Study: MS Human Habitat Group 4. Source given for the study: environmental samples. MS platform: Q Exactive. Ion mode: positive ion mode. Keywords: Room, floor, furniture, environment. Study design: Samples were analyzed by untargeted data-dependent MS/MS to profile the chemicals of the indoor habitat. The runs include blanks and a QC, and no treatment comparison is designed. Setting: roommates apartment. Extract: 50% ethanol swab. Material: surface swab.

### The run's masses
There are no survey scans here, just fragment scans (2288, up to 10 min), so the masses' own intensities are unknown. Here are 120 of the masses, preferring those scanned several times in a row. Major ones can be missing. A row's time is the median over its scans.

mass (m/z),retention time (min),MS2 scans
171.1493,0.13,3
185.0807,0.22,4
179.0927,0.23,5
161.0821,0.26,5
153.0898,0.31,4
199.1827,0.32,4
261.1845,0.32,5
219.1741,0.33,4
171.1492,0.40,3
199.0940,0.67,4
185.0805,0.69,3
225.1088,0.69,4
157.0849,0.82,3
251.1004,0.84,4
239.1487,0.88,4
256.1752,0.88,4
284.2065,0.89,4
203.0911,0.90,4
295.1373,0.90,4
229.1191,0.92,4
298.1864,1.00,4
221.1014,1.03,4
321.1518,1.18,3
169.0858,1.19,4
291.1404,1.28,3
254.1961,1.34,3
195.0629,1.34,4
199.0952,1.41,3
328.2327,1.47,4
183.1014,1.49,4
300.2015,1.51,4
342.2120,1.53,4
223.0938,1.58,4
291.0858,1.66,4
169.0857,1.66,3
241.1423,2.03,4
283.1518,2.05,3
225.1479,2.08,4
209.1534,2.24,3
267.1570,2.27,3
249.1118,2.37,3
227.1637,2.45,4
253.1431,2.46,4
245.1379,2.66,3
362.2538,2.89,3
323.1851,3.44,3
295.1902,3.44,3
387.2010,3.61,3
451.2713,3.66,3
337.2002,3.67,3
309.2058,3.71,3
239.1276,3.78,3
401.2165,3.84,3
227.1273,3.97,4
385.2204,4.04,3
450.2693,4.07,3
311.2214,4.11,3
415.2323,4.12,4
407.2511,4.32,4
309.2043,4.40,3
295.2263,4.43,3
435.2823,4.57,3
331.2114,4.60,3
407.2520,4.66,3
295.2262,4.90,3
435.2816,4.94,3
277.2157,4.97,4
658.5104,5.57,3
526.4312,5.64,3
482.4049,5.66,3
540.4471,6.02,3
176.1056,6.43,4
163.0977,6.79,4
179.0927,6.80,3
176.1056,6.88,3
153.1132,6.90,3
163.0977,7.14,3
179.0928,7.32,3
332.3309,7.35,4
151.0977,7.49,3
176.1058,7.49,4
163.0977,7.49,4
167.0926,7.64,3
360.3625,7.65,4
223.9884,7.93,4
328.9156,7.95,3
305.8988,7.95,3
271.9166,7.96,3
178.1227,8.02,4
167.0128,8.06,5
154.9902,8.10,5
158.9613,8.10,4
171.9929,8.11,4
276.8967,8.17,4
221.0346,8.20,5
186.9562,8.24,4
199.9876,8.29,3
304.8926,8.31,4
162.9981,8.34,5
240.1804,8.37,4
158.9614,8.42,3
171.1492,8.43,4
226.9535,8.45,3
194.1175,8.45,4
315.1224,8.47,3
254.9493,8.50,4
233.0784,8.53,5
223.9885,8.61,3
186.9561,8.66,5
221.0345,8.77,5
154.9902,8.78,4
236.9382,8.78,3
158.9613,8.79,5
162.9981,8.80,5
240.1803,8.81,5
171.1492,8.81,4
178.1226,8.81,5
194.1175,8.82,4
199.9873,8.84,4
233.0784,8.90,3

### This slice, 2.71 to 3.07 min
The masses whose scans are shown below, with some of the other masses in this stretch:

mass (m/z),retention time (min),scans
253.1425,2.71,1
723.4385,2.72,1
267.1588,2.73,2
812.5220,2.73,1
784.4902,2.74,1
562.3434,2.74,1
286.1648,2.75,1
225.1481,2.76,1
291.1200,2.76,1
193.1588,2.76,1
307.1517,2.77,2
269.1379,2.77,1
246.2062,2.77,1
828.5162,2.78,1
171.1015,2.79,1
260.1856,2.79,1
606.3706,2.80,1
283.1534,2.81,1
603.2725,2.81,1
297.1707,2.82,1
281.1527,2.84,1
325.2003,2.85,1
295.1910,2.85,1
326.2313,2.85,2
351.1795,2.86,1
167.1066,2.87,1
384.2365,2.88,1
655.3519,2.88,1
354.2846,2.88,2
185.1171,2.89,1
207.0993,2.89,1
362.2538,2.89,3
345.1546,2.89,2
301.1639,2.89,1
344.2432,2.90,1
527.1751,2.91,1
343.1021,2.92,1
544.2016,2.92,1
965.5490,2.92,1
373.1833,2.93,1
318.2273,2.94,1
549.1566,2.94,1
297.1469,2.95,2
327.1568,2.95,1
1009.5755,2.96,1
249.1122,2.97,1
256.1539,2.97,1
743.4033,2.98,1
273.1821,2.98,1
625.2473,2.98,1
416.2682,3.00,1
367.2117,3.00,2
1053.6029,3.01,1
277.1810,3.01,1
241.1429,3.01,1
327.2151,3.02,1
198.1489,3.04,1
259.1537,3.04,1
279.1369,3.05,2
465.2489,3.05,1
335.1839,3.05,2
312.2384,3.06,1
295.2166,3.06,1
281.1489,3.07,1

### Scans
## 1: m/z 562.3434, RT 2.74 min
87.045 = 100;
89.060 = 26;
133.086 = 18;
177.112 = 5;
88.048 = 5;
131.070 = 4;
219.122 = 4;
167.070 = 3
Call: C24H52NO13+; most likely C24H48O13 as [M+NH4]+. No structure assigned.
Peaks:
- 87.045 C4H7O2+
- 89.060 C4H9O2+
- 177.112 C8H17O4+
Candidates for C24H48O13 [M+NH4]+, with the chance of each:
- 22% CC(=O)OCCOCCOCCOCCOCCOCCOCCOCCOCCOCCOCCO (in silico)
- 78% something else

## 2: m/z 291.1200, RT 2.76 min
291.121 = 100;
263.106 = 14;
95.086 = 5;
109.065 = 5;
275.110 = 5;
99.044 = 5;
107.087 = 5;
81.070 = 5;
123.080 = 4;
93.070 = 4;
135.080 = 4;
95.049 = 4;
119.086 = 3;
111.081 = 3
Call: C14H20NaO5+; most likely C14H20O5 as [M+Na]+. No structure assigned. Another ion of the same compound would help confirm this.
Peaks:
- 81.070 C6H9+
- 93.070 C7H9+ (C7H11NaO5 lost)
- 95.049 C6H7O+ (C8H13NaO4 lost)
- 95.086 C7H11+ (C7H9NaO5 lost)
- 99.044 C5H7O2+ (C9H13NaO3 lost)
- 109.065 C7H9O+ (C7H11NaO4 lost)
- 111.081 C7H11O+ (C7H9NaO4 lost)
- 119.086 C9H11+ (C5H9NaO5 lost)
- 135.080 C9H11O+ (C5H9NaO4 lost)
- 291.121 C14H20NaO5+ precursor

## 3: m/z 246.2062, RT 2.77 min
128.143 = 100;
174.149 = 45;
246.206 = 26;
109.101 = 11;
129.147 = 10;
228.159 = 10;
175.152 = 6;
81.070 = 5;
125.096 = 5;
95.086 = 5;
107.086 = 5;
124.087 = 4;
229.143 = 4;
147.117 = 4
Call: C13H28NO3+; most likely C13H27NO3 as [M+H]+. No structure assigned. Likely class: Carboxylic acids and derivatives.
Peaks:
- 81.070 C6H9+
- 95.086 C7H11+
- 107.086 C8H11+
- 109.101 C8H13+
- 128.143 C8H18N+ (C5H10O3 lost)
- 147.117 C11H15+
- 174.149 C9H20NO2+ (C4H8O lost)
- 246.206 C13H28NO3+ precursor

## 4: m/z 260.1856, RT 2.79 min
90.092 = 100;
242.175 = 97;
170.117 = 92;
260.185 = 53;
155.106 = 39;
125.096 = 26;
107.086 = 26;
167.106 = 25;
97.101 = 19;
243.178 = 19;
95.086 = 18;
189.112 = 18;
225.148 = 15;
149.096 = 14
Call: Composition C13H26NO4+; not identified further.
Peaks:
- 90.092 C4H12NO+ (C9H14O3 lost)
- 95.086 C7H11+ (C6H15NO4 lost)
- 97.101 C7H13+ (C6H13NO4 lost)
- 107.086 C8H11+
- 149.096 C10H13O+
- 155.106 C9H15O2+ (C4H11NO2 lost)
- 167.106 C10H15O2+
- 170.117 C9H16NO2+ (C4H10O2 lost)
- 189.112 C9H17O4+ (C4H9N lost)
- 242.175 C13H24NO3+ (H2O lost)
- 260.185 C13H26NO4+ precursor

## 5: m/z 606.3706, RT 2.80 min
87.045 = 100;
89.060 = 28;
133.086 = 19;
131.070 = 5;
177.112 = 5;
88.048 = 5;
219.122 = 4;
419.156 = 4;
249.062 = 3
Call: C26H56NO14+; most likely C26H52O14 as [M+NH4]+. No structure assigned. Likely class: Carboxylic acids and derivatives.
Peaks:
- 87.045 C4H7O2+
- 89.060 C4H9O2+
- 131.070 C6H11O3+
- 177.112 C8H17O4+
Candidates for C26H52O14 [M+NH4]+, with the chance of each:
- 23% CC(=O)OCCOCCOCCOCCOCCOCCOCCOCCOCCOCCOCCOCCO (in silico)
- 77% something else

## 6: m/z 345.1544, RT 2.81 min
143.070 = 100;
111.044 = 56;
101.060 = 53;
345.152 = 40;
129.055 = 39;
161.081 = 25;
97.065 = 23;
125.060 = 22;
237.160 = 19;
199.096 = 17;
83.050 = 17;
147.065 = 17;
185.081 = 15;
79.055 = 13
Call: Tentative composition C16H25O8+.
Peaks:
- 79.055 C6H7+
- 83.050 C5H7O+
- 97.065 C6H9O+
- 101.060 C5H9O2+
- 111.044 C6H7O2+
- 125.060 C7H9O2+
- 129.055 C6H9O3+
- 143.070 C7H11O3+
- 147.065 C6H11O4+ (C10H14O4 lost)
- 161.081 C7H13O4+ (C9H12O4 lost)
- 185.081 C9H13O4+ (C7H12O4 lost)
- 199.096 C10H15O4+ (C6H10O4 lost)
- 345.152 C16H25O8+ precursor

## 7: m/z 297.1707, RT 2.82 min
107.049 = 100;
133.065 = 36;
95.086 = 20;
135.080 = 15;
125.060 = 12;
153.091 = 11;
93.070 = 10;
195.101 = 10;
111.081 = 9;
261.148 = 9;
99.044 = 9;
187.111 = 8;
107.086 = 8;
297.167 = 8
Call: C16H25O5+; most likely C16H24O5 as [M+H]+. No structure assigned.
Peaks:
- 93.070 C7H9+
- 95.086 C7H11+
- 99.044 C5H7O2+ (C11H18O3 lost)
- 107.049 C7H7O+ (C9H18O4 lost)
- 107.086 C8H11+ (C8H14O5 lost)
- 111.081 C7H11O+ (C9H14O4 lost)
- 125.060 C7H9O2+ (C9H16O3 lost)
- 133.065 C9H9O+ (C7H16O4 lost)
- 135.080 C9H11O+ (C7H14O4 lost)
- 153.091 C9H13O2+ (C7H12O3 lost)
- 187.111 C13H15O+
- 195.101 C11H15O3+ (C5H10O2 lost)
- 261.148 C16H21O3+ (2 H2O lost)
- 297.167 C16H25O5+ precursor

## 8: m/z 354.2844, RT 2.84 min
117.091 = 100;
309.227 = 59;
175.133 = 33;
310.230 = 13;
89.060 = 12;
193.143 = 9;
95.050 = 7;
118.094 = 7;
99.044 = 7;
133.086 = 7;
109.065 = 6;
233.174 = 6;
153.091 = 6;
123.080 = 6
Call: C17H40NO6+; most likely C17H36O6 as [M+NH4]+. No structure assigned.
Peaks:
- 89.060 C4H9O2+
- 95.050 C6H7O+
- 99.044 C5H7O2+
- 109.065 C7H9O+
- 117.091 C6H13O2+
- 153.091 C9H13O2+
- 175.133 C9H19O3+
- 193.143 C9H21O4+ (C8H19NO2 lost)
- 309.227 C15H33O6+ (C2H7N lost)
Candidates for C17H36O6 [M+NH4]+, with the chance of each:
- 17% CCOCC(C)OCC(C)OCC(C)OCC(C)OCC(C)O
- 5% CCOC(C)COC(C)COC(C)COC(C)COC(C)CO
- 78% something else

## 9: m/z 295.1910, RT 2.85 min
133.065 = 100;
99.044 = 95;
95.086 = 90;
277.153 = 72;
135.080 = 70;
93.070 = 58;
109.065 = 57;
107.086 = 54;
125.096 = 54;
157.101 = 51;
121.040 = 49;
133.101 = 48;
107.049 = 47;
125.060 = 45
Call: C17H27O4+; most likely C17H26O4 as [M+H]+. No structure assigned.
Peaks:
- 93.070 C7H9+
- 95.086 C7H11+
- 99.044 C5H7O2+ (C12H20O2 lost)
- 107.049 C7H7O+ (C10H20O3 lost)
- 107.086 C8H11+ (C9H16O4 lost)
- 109.065 C7H9O+ (C10H18O3 lost)
- 125.060 C7H9O2+ (C10H18O2 lost)
- 133.065 C9H9O+ (C8H18O3 lost)
- 135.080 C9H11O+ (C8H16O3 lost)
- 157.101 C12H13+

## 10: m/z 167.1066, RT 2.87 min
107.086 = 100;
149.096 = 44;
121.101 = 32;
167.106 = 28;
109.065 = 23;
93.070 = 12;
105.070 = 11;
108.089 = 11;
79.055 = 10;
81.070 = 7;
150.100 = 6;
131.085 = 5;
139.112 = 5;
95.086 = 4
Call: Composition C10H15O2+; not identified further.
Peaks:
- 79.055 C6H7+ (C4H8O2 lost)
- 81.070 C6H9+ (C4H6O2 lost)
- 93.070 C7H9+ (C3H6O2 lost)
- 95.086 C7H11+ (C3H4O2 lost)
- 105.070 C8H9+ (C2H6O2 lost)
- 107.086 C8H11+ (C2H4O2 lost)
- 109.065 C7H9O+ (C3H6O lost)
- 121.101 C9H13+ (CH2O2 lost)
- 131.085 C10H11+ (2 H2O lost)
- 139.112 C9H15O+ (CO lost)
- 149.096 C10H13O+ (H2O lost)
- 167.106 C10H15O2+ precursor

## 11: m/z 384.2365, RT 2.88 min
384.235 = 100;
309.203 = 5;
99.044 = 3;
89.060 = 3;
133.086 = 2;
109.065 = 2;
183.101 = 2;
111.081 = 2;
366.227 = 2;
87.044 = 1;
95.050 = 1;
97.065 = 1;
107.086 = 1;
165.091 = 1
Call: Neutral losses: H2O to 366.227. By mass alone: 111.081 C7H11O+, 109.065 C7H9O+, 107.086 C8H11+, 99.044 C5H7O2+, 97.065 C6H9O+, 95.050 C6H7O+, 89.060 C4H9O2+, 87.044 C4H7O2+. No formula scored well. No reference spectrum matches.

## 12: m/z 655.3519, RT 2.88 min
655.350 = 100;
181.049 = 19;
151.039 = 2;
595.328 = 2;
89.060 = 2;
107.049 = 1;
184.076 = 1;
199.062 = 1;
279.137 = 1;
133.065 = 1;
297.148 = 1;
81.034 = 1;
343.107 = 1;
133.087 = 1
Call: By mass alone: 107.049 C7H7O+, 89.060 C4H9O2+, 81.034 C5H5O+. No formula scored well. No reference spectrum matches.

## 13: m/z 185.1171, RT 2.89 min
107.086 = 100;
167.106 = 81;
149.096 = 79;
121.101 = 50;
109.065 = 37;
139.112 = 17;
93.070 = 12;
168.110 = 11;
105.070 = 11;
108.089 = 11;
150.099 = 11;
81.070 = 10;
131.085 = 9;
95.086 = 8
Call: C10H17O3+; most likely C10H16O3 as [M+H]+. No structure assigned.
Peaks:
- 81.070 C6H9+ (C4H8O3 lost)
- 93.070 C7H9+ (C3H8O3 lost)
- 95.086 C7H11+ (C3H6O3 lost)
- 105.070 C8H9+
- 107.086 C8H11+ (C2H6O3 lost)
- 109.065 C7H9O+ (C3H8O2 lost)
- 121.101 C9H13+ (CH2O2 + H2O lost)
- 131.085 C10H11+ (3 H2O lost)
- 139.112 C9H15O+ (CH2O2 lost)
- 149.096 C10H13O+ (2 H2O lost)
- 167.106 C10H15O2+ (H2O lost)
Candidates for C10H16O3 [M+H]+, with the chance of each:
- 16% 3-isopropenyl-6-oxoheptanoic acid, C=C(C)C(CCC(C)=O)CC(=O)O
- 8% CC(=O)CCCCC1CCC(=O)O1 (in silico)
- 76% something else

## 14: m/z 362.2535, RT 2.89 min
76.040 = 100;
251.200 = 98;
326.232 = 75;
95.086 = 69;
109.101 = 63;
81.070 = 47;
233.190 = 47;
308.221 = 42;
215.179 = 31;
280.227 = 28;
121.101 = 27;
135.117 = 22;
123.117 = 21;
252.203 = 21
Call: C18H36NO6+; most likely C18H35NO6 as [M+H]+. No structure assigned. Likely class: Carboxylic acids and derivatives.
Peaks:
- 76.040 C2H6NO2+
- 81.070 C6H9+
- 95.086 C7H11+
- 109.101 C8H13+
- 121.101 C9H13+
- 123.117 C9H15+
- 135.117 C10H15+
- 215.179 C16H23+
- 233.190 C16H25O+
- 251.200 C16H27O2+
- 280.227 C17H30NO2+
- 308.221 C18H30NO3+ (3 H2O lost)
- 326.232 C18H32NO4+ (2 H2O lost)
Candidates for C18H35NO6 [M+H]+, with the chance of each:
- 16% O=C(O)CNC(=O)CCCCCCCC(O)C(O)CCCCCCO (in silico)
- 84% something else

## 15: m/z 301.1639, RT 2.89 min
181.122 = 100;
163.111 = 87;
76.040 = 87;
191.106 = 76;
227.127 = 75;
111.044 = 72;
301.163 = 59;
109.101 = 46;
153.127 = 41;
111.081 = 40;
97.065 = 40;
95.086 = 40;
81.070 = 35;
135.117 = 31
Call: By mass alone: 135.117 C10H15+, 111.081 C7H11O+, 111.044 C6H7O2+, 109.101 C8H13+, 97.065 C6H9O+, 95.086 C7H11+, 81.070 C6H9+, 76.040 C2H6NO2+. No formula scored well. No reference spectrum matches.

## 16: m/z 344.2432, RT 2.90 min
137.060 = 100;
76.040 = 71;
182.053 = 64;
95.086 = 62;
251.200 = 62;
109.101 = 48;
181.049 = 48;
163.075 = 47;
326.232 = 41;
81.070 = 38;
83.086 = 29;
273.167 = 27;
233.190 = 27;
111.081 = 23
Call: C18H34NO5+; most likely C18H33NO5 as [M+H]+. No structure assigned.
Peaks:
- 76.040 C2H6NO2+
- 81.070 C6H9+
- 83.086 C6H11+
- 95.086 C7H11+
- 109.101 C8H13+
- 111.081 C7H11O+
- 137.060 C8H9O2+
- 163.075 C10H11O2+
- 181.049 C9H9O4+
- 233.190 C16H25O+
- 251.200 C16H27O2+ (C2H7NO3 lost)
- 326.232 C18H32NO4+ (H2O lost)
Candidates for C18H33NO5 [M+H]+, with the chance of each:
- 13% O=C(O)CNC(=O)CCCCCCCCC(=O)CCCCCCO (in silico)
- 87% something else

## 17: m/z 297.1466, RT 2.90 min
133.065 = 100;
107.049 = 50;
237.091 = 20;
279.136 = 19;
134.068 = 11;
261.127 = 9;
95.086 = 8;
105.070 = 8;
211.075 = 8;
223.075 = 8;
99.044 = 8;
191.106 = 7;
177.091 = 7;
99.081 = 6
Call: Composition C19H21O3+; not identified further.
Peaks:
- 95.086 C7H11+
- 99.044 C5H7O2+ (C14H14O lost)
- 99.081 C6H11O+ (C13H10O2 lost)
- 105.070 C8H9+ (C11H12O3 lost)
- 107.049 C7H7O+ (C12H14O2 lost)
- 133.065 C9H9O+ (C10H12O2 lost)
- 177.091 C11H13O2+ (C8H8O lost)
- 191.106 C12H15O2+ (C7H6O lost)
- 211.075 C14H11O2+ (C5H10O lost)
- 223.075 C15H11O2+ (C4H10O lost)
- 237.091 C16H13O2+ (C3H8O lost)

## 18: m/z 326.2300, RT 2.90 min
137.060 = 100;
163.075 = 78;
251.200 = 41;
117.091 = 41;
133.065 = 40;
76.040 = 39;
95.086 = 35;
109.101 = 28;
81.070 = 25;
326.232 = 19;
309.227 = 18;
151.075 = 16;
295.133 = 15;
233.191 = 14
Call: Elutes with scan 14, and the two masses fit one molecule, C18H35NO6, as [M+H]+ there and [M+H-2H2O]+ here. So this ion is probably C18H32NO4+.
Peaks:
- 76.040 C2H6NO2+
- 81.070 C6H9+
- 95.086 C7H11+
- 109.101 C8H13+
- 117.091 C6H13O2+
- 133.065 C9H9O+
- 137.060 C8H9O2+ (C10H23NO2 lost)
- 151.075 C9H11O2+ (C9H21NO2 lost)
- 163.075 C10H11O2+
- 233.191 C16H25O+ (C2H7NO3 lost)
- 251.200 C16H27O2+ (C2H5NO2 lost)
- 326.232 C18H32NO4+ precursor

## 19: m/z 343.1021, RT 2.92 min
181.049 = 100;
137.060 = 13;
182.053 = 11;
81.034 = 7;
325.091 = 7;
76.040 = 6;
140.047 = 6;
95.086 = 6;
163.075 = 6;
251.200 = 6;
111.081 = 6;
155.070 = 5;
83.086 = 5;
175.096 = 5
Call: Composition C15H19O9+; not identified further.
Peaks:
- 81.034 C5H5O+
- 83.086 C6H11+
- 95.086 C7H11+
- 111.081 C7H11O+
- 137.060 C8H9O2+
- 155.070 C8H11O3+ (C7H8O6 lost)
- 163.075 C10H11O2+ (C5H8O7 lost)
- 175.096 C8H15O4+ (C7H4O5 lost)
- 181.049 C9H9O4+ (C6H10O5 lost)
- 325.091 C15H17O8+ (H2O lost)

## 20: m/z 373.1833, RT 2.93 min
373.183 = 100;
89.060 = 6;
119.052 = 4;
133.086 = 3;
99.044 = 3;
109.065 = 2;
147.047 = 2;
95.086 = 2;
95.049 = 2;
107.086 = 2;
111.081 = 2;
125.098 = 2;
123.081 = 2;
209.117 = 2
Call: By mass alone: 111.081 C7H11O+, 109.065 C7H9O+, 107.086 C8H11+, 99.044 C5H7O2+, 95.086 C7H11+, 95.049 C6H7O+, 89.060 C4H9O2+. No formula scored well. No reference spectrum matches.

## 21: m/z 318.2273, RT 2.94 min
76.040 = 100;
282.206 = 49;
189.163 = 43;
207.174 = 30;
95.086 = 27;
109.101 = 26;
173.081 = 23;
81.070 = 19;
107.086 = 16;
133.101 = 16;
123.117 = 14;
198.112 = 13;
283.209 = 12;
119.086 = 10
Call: C16H32NO5+; most likely C16H31NO5 as [M+H]+. No structure assigned. Likely class: Carboxylic acids and derivatives.
Peaks:
- 76.040 C2H6NO2+
- 81.070 C6H9+
- 95.086 C7H11+
- 107.086 C8H11+
- 109.101 C8H13+
- 119.086 C9H11+
- 123.117 C9H15+ (C7H17NO5 lost)
- 173.081 C8H13O4+ (C8H19NO lost)
- 189.163 C14H21+
- 207.174 C14H23O+
- 282.206 C16H28NO3+ (2 H2O lost)

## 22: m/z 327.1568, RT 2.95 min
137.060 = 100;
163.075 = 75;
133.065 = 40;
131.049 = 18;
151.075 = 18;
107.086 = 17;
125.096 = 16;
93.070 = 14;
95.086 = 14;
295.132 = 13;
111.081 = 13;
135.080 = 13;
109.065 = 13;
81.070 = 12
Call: Composition C20H23O4+; not identified further.
Peaks:
- 81.070 C6H9+
- 93.070 C7H9+
- 95.086 C7H11+
- 107.086 C8H11+
- 109.065 C7H9O+
- 111.081 C7H11O+
- 131.049 C9H7O+ (C11H16O3 lost)
- 133.065 C9H9O+ (C11H14O3 lost)
- 135.080 C9H11O+ (C11H12O3 lost)
- 137.060 C8H9O2+ (C12H14O2 lost)
- 151.075 C9H11O2+ (C11H12O2 lost)
- 163.075 C10H11O2+ (C10H12O2 lost)

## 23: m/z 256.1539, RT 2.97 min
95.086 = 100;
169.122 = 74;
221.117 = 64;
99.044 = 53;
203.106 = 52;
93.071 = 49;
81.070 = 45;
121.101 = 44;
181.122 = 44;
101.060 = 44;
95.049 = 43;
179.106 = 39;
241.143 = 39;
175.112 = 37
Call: Tentative composition C13H22NO4+.
Peaks:
- 81.070 C6H9+ (C7H13NO4 lost)
- 95.049 C6H7O+ (C7H15NO3 lost)
- 95.086 C7H11+ (C6H11NO4 lost)
- 99.044 C5H7O2+ (C8H15NO2 lost)
- 101.060 C5H9O2+ (C8H13NO2 lost)
- 121.101 C9H13+ (C4H9NO4 lost)
- 169.122 C10H17O2+ (C3H5NO2 lost)
- 175.112 C12H15O+
- 179.106 C11H15O2+ (C2H7NO2 lost)
- 181.122 C11H17O2+ (C2H5NO2 lost)
- 203.106 C13H15O2+ (2 H2O + NH3 lost)
- 221.117 C13H17O3+ (H2O + NH3 lost)

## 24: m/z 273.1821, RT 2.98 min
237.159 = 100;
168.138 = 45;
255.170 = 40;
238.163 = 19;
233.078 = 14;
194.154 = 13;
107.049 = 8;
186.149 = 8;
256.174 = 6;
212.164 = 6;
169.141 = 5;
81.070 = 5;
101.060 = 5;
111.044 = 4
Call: Tentative composition C13H25N2O4+.
Peaks:
- 81.070 C6H9+ (C7H16N2O4 lost)
- 101.060 C5H9O2+ (C8H16N2O2 lost)
- 107.049 C7H7O+
- 111.044 C6H7O2+ (C7H18N2O2 lost)
- 168.138 C10H18NO+ (C3H7NO3 lost)
- 186.149 C10H20NO2+ (C3H5NO2 lost)
- 194.154 C12H20NO+ (CH5NO3 lost)
- 212.164 C12H22NO2+ (CH3NO2 lost)
- 237.159 C13H21N2O2+ (2 H2O lost)
- 255.170 C13H23N2O3+ (H2O lost)

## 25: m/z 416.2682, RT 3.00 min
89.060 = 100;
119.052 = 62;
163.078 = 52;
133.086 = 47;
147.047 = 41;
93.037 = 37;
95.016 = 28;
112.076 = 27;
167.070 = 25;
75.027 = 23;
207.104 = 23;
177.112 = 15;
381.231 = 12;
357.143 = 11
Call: By mass alone: 112.076 C6H10NO+, 89.060 C4H9O2+. No formula scored well. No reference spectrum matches.

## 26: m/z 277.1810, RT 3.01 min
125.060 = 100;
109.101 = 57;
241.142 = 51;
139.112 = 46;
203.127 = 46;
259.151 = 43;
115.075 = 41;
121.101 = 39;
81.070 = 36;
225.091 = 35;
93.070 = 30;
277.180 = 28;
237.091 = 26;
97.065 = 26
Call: By mass alone: 125.060 C7H9O2+, 121.101 C9H13+, 115.075 C6H11O2+, 109.101 C8H13+, 97.065 C6H9O+, 93.070 C7H9+, 81.070 C6H9+. No formula scored well. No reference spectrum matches.

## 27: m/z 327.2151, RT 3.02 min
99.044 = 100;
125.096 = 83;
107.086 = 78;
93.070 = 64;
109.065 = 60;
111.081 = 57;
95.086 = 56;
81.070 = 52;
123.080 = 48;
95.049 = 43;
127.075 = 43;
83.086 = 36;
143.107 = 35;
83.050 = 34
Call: C18H31O5+; most likely C18H30O5 as [M+H]+. No structure assigned.
Peaks:
- 81.070 C6H9+
- 83.050 C5H7O+
- 83.086 C6H11+
- 93.070 C7H9+
- 95.049 C6H7O+
- 95.086 C7H11+
- 99.044 C5H7O2+
- 107.086 C8H11+
- 109.065 C7H9O+
- 111.081 C7H11O+
- 127.075 C7H11O2+
- 143.107 C8H15O2+ (C10H16O3 lost)

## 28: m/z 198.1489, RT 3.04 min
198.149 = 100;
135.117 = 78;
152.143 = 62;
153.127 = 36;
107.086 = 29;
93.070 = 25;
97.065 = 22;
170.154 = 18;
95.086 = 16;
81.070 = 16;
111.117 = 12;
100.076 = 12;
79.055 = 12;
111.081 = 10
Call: Composition C11H20NO2+; not identified further.
Peaks:
- 79.055 C6H7+ (C5H13NO2 lost)
- 81.070 C6H9+ (C5H11NO2 lost)
- 93.070 C7H9+ (C4H11NO2 lost)
- 95.086 C7H11+ (C4H9NO2 lost)
- 97.065 C6H9O+ (C5H11NO lost)
- 100.076 C5H10NO+ (C6H10O lost)
- 107.086 C8H11+ (C3H9NO2 lost)
- 111.081 C7H11O+ (C4H9NO lost)
- 111.117 C8H15+ (C3H5NO2 lost)
- 135.117 C10H15+ (CH5NO2 lost)
- 152.143 C10H18N+ (CH2O2 lost)
- 153.127 C10H17O+ (CH3NO lost)
- 170.154 C10H20NO+ (CO lost)
- 198.149 C11H20NO2+ precursor

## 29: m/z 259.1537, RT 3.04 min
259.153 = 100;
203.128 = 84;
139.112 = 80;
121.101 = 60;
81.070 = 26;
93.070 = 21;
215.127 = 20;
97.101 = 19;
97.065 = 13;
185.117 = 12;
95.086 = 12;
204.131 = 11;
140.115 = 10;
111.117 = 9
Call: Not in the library, but it fragments like 10-Methoxy-10-oxodecanoic acid (COC(=O)CCCCCCCCC(=O)O) offset by +42.0106 = +C2H2O. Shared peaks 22, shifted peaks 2. That gives C13H22O5 ([M+H]+). Treat the relationship as a lead only.
Peaks:
- 81.070 C6H9+ (C7H14O5 lost)
- 93.070 C7H9+ (C6H14O5 lost)
- 95.086 C7H11+ (C6H12O5 lost)
- 97.065 C6H9O+ (C7H14O4 lost)
- 97.101 C7H13+ (C6H10O5 lost)
- 111.117 C8H15+ (C5H8O5 lost)
- 121.101 C9H13+ (C4H10O5 lost)
- 139.112 C9H15O+ (C4H8O4 lost)
- 185.117 C10H17O3+ (C3H6O2 lost)
- 203.128 C10H19O4+ (C3H4O lost)
- 259.153 C13H23O5+ precursor

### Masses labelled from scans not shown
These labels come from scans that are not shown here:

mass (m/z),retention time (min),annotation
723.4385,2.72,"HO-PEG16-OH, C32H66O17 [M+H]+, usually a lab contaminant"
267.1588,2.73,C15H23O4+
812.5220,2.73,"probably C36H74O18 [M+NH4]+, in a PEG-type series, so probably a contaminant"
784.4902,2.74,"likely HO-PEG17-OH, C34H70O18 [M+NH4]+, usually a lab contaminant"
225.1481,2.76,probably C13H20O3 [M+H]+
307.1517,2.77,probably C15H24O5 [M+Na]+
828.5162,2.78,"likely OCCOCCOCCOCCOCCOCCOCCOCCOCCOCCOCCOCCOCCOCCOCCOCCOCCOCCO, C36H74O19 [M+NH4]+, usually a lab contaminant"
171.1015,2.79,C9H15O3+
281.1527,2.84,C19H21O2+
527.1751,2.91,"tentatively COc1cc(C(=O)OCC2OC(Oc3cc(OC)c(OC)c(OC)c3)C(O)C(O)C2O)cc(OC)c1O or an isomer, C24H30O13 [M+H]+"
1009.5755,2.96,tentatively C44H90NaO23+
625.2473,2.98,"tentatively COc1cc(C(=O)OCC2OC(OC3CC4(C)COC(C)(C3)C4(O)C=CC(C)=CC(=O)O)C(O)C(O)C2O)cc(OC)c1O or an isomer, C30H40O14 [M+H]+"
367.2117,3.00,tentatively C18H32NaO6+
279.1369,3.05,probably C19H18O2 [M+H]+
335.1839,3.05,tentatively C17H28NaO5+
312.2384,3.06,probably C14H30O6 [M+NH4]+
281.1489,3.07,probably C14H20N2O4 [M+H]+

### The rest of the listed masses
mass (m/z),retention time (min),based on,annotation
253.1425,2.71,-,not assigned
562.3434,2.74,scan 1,"probably C24H48O13 [M+NH4]+, in a PEG-type series, so probably a contaminant"
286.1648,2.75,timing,probably [M+NH4]+ of the molecule that gives 291.1200 (C14H20O5)
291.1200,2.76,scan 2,probably C14H20O5 [M+Na]+
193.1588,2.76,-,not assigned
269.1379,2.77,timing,probably [M+H]+ of the molecule that gives 291.1200 (C14H20O5)
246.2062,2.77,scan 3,probably C13H27NO3 [M+H]+
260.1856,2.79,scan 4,C13H26NO4+
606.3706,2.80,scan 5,"probably C26H52O14 [M+NH4]+, in a PEG-type series, so probably a contaminant"
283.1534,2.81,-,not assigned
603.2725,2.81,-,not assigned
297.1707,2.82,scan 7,probably C16H24O5 [M+H]+
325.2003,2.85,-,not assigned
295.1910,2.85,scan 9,probably C17H26O4 [M+H]+
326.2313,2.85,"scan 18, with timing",probably [M+H-2H2O]+ of the molecule that gives 362.2538 (C18H35NO6)
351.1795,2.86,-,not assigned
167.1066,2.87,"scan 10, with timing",probably [M+H-H2O]+ of the molecule that gives 185.1171 (C10H16O3)
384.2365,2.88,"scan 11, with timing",probably [M+Na]+ of the molecule that gives 362.2538 (C18H35NO6)
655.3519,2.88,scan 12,not assigned
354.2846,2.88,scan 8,probably C17H36O6 [M+NH4]+
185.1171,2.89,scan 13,probably C10H16O3 [M+H]+
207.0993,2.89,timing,probably [M+Na]+ of the molecule that gives 185.1171 (C10H16O3)
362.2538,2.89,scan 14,probably C18H35NO6 [M+H]+
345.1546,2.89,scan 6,tentatively C16H25O8+
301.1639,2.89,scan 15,not assigned
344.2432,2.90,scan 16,probably C18H33NO5 [M+H]+
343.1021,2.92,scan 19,C15H19O9+
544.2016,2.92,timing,probably [M+NH4]+ of the molecule that gives 527.1751 (C24H30O13)
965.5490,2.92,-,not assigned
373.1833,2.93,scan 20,not assigned
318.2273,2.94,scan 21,probably C16H31NO5 [M+H]+
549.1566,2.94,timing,probably [M+Na]+ of the molecule that gives 527.1751 (C24H30O13)
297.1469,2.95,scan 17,C19H21O3+
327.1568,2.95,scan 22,C20H23O4+
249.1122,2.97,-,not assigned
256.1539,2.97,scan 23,tentatively C13H22NO4+
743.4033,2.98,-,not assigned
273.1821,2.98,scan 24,tentatively C13H25N2O4+
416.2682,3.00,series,"likely an ethoxylated polymer, in a series 44.026 Da apart in neutral mass"
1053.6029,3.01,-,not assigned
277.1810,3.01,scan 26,not assigned
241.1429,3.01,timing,probably [M+H-H2O]+ of the molecule that gives 259.1537 (C13H22O5)
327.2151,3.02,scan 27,probably C18H30O5 [M+H]+
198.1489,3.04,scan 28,C11H20NO2+
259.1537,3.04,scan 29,probably C13H22O5 [M+H]+
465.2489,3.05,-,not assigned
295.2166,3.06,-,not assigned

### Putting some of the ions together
- At 2.76 min, 3 masses probably come from one molecule, C14H20O5: 291.1200 [M+Na]+, 269.1379 [M+H]+ and 286.1648 [M+NH4]+.
- At 2.89 min, 3 masses probably come from one molecule, C10H16O3: 185.1171 [M+H]+, 207.0993 [M+Na]+ and 167.1066 [M+H-H2O]+.
- At 2.89 min, 3 masses probably come from one molecule, C18H35NO6: 362.2538 [M+H]+, 384.2365 [M+Na]+ and 326.2313 [M+H-2H2O]+.
- At 2.91 min, 3 masses probably come from one molecule, tentatively COc1cc(C(=O)OCC2OC(Oc3cc(OC)c(OC)c(OC)c3)C(O)C(O)C2O)cc(OC)c1O or an isomer (C24H30O13): 527.1751 [M+H]+, 549.1566 [M+Na]+ and 544.2016 [M+NH4]+.
- At 3.04 min, 2 masses probably come from one molecule, C13H22O5: 259.1537 [M+H]+ and 241.1429 [M+H-H2O]+.